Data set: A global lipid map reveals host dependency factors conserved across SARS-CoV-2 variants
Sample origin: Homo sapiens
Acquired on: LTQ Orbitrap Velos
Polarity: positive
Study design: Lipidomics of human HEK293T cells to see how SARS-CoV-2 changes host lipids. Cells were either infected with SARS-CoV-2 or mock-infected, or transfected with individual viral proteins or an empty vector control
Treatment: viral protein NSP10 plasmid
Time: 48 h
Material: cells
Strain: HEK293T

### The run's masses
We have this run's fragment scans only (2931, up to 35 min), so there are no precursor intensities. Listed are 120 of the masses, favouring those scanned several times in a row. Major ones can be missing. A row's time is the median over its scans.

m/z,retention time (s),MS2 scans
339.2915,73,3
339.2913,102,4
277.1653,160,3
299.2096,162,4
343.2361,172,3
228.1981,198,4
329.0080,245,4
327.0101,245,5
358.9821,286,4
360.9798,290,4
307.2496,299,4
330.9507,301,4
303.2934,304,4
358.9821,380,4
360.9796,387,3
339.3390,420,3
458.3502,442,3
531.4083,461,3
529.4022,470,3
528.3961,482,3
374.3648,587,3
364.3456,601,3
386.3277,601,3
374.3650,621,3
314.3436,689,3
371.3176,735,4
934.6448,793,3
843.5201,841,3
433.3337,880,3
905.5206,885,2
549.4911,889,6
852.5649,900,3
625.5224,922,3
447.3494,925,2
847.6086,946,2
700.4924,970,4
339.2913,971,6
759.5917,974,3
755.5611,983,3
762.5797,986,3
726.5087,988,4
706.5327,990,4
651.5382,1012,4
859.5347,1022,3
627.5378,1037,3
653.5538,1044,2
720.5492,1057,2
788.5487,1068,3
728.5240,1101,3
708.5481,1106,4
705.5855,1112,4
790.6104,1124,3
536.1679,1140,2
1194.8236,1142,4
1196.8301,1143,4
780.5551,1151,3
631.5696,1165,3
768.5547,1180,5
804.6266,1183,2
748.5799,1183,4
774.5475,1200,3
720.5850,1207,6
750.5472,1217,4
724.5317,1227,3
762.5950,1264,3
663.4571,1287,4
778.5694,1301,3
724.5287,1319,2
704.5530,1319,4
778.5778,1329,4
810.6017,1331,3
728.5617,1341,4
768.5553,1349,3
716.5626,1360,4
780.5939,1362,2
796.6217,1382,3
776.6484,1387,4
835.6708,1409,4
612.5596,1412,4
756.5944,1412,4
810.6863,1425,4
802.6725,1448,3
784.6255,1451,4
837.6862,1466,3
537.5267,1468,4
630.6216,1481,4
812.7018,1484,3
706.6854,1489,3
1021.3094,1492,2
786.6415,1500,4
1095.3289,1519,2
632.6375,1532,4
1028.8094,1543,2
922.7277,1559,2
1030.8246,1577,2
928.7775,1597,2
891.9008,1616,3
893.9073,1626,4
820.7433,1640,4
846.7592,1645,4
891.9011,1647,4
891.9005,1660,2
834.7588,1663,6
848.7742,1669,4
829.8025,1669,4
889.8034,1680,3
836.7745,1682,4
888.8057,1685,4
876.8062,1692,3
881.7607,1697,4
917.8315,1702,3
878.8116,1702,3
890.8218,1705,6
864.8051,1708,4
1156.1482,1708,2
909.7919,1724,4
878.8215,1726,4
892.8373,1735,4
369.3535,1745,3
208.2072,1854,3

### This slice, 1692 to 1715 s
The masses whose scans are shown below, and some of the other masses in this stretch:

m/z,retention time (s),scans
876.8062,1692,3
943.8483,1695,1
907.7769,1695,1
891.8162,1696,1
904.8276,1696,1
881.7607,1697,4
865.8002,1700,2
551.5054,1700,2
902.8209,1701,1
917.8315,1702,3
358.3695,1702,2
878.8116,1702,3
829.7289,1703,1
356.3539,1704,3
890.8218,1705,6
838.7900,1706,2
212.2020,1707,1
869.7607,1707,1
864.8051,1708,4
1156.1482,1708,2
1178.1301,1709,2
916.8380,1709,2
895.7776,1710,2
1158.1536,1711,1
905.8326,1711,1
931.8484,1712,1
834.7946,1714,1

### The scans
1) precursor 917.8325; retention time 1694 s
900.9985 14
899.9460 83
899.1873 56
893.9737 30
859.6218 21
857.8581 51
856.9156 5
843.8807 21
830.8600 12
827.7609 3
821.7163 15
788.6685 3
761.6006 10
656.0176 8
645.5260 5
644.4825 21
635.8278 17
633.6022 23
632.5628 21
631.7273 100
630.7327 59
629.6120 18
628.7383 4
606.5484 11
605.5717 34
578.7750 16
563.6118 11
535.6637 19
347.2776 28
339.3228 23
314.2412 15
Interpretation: Best ion formula, uncertain: C57H109N2O6+. This ion alone may not settle the call.

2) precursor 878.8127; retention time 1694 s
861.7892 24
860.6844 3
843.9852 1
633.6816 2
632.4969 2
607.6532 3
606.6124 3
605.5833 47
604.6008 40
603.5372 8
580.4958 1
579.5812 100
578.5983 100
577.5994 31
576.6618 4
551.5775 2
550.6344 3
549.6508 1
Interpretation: Best ion formula, uncertain: C55H106NO6+. The selected precursor is its M+2 isotope peak.

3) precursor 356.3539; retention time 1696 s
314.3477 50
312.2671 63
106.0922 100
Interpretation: Composition C22H46NO2+; not identified further.

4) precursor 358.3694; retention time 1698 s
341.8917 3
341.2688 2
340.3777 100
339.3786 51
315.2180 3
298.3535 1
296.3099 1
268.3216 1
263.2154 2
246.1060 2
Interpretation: Best ion formula, uncertain: C22H48NO2+.

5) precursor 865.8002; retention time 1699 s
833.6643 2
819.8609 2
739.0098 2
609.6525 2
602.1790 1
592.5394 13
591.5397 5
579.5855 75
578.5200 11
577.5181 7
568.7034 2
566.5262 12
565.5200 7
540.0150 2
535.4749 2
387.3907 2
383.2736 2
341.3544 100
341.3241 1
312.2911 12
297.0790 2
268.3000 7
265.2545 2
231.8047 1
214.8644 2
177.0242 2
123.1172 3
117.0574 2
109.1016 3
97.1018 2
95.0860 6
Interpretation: Best ion formula, uncertain: C53H105N2O6+. This scan alone may not settle the call. (p = 0.77).
Fragment ions: 591.5397: C38H71O4+; 579.5855: C37H75N2O2+; 577.5181: C32H69N2O6+; 341.3544: C21H45N2O+; 312.2911: C19H38NO2+; 95.0860: C7H11+

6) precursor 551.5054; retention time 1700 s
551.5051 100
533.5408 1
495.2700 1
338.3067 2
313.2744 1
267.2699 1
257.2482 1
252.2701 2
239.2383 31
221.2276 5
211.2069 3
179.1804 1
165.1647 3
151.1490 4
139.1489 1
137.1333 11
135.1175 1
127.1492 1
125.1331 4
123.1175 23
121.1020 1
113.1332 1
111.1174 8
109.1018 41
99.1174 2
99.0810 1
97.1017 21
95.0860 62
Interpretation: Composition C35H67O4+; not identified further. (p = 1.00). Class: Glycerolipids.
Fragment ions: 551.5051: C35H67O4+ precursor; 239.2383: C16H31O+; 221.2276: C16H29+; 211.2069: C14H27O+; 165.1647: C12H21+; 151.1490: C11H19+; 137.1333: C10H17+; 125.1331: C9H17+; 123.1175: C9H15+; 111.1174: C8H15+; 109.1018: C8H13+; 97.1017: C7H13+; 95.0860: C7H11+

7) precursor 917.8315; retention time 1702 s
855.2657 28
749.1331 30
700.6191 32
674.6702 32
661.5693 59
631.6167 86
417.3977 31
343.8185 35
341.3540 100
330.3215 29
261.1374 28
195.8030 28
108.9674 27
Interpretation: Best ion formula, uncertain: C57H109N2O6+. This ion alone may not settle the call. (p = 0.57).
Fragment ions: 661.5693: C41H75NO5+•; 631.6167: C41H79N2O2+; 417.3977: C25H53O4+; 341.3540: C21H45N2O+; 261.1374: C15H19NO3+•

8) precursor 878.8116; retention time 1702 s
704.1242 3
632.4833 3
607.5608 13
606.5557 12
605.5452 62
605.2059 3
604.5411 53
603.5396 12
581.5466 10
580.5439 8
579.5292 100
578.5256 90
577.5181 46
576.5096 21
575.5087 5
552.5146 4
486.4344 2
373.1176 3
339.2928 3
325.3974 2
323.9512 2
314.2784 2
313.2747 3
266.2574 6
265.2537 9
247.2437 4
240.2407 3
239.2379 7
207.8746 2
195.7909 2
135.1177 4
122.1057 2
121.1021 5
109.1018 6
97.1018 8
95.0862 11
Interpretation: Best ion formula, uncertain: C55H106NO6+. The selected precursor is its M+2 isotope peak.

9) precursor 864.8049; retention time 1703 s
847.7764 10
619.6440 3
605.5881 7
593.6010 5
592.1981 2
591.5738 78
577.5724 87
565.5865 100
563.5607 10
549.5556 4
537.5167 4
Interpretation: Best ion formula, uncertain: C54H106NO6+.

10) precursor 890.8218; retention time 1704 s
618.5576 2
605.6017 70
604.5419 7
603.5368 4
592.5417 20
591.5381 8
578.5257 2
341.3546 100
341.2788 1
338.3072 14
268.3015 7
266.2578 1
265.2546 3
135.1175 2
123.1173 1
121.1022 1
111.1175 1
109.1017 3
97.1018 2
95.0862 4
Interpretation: Composition C56H108NO6+; not identified further. Some main peaks are unassigned, so the spectrum may be mixed.

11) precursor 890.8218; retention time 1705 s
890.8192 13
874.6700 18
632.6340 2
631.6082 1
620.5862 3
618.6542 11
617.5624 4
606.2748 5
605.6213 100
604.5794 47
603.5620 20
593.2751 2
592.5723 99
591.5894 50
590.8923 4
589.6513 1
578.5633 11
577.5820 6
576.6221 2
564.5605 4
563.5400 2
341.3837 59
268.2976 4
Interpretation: Best ion formula, uncertain: C56H108NO6+.

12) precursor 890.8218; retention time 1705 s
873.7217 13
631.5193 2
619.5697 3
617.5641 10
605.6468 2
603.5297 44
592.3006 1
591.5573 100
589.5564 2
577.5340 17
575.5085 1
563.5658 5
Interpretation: Best ion formula, uncertain: C56H108NO6+.

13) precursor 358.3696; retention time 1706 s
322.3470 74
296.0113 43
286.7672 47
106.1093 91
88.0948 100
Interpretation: Composition C22H48NO2+; not identified further.

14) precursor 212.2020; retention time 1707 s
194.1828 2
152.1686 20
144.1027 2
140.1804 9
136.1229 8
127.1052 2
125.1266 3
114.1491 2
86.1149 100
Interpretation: Best ion formula, uncertain: C13H26NO+. Some main peaks are unassigned, so the spectrum may be mixed.

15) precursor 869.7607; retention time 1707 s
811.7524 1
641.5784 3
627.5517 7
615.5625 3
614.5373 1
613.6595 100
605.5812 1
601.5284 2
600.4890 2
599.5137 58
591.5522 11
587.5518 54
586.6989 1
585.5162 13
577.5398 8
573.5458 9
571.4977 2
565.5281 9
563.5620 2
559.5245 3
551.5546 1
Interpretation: Composition C54H102NaO6+; not identified further. This scan alone may not settle the call.

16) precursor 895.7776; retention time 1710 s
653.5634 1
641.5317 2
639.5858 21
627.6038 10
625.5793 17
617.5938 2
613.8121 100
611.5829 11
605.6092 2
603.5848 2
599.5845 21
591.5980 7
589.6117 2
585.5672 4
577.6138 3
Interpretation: Composition C56H104NaO6+; not identified further. This scan alone may not settle the call.

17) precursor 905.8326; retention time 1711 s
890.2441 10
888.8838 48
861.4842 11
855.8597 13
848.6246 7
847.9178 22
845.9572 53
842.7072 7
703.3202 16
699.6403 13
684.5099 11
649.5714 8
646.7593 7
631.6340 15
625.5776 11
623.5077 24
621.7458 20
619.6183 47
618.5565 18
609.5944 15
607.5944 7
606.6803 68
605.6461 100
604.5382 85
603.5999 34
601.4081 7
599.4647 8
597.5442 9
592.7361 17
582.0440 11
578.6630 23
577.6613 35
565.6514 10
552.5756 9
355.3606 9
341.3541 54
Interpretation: Best ion formula, uncertain: C56H109N2O6+. This ion alone may not settle the call.

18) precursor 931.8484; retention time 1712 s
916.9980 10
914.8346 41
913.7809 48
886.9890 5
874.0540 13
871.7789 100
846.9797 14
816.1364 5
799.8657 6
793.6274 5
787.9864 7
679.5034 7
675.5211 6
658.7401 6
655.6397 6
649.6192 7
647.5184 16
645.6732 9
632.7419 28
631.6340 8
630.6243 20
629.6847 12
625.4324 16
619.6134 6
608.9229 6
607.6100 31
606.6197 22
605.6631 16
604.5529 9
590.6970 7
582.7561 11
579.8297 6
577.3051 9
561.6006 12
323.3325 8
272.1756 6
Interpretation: Best ion formula, uncertain: C58H111N2O6+. This ion alone may not settle the call. (p = 0.79).
Fragment ions: 871.7789: C56H103O6+ loss of C2H8N2; 799.8657: C56H111O+; 655.6397: C40H83N2O4+; 630.6243: C42H80NO2+; 607.6100: C43H77N+•; 606.6197: C40H80NO2+; 605.6631: C42H85O+; 604.5529: C35H74NO6+; 561.6006: C39H77O+; 323.3325: C22H43O+

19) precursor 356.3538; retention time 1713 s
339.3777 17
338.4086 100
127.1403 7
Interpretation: Composition C22H46NO2+; not identified further. Some main peaks are unassigned, so the spectrum may be mixed.

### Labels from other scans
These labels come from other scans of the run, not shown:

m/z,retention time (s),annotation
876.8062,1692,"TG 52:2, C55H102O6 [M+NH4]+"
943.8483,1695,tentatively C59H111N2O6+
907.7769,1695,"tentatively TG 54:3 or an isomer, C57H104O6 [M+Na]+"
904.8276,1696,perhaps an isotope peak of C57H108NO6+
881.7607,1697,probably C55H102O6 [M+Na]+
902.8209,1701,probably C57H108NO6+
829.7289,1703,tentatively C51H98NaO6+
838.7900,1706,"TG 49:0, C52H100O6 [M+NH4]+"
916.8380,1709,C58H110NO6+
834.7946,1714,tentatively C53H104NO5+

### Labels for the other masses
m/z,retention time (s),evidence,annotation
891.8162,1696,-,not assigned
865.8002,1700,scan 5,tentatively C53H105N2O6+
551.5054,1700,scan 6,C35H67O4+
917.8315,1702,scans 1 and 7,tentatively C57H109N2O6+
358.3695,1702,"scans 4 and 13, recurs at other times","tentatively C22H48NO2+ (perhaps background, or a peak's tail)"
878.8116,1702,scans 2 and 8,perhaps an isotope peak of C55H106NO6+
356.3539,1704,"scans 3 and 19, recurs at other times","probably C22H46NO2+ (perhaps background, or a peak's tail)"
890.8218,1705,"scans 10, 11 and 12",probably C56H108NO6+ (the spectrum may be mixed)
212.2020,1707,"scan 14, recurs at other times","tentatively C13H26NO+ (the spectrum may be mixed) (perhaps background, or a peak's tail)"
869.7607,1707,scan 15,probably C54H102NaO6+
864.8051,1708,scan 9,tentatively C54H106NO6+
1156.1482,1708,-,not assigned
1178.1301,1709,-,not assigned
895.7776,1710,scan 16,probably C56H104NaO6+
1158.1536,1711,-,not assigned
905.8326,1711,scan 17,tentatively C56H109N2O6+
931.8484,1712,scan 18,tentatively C58H111N2O6+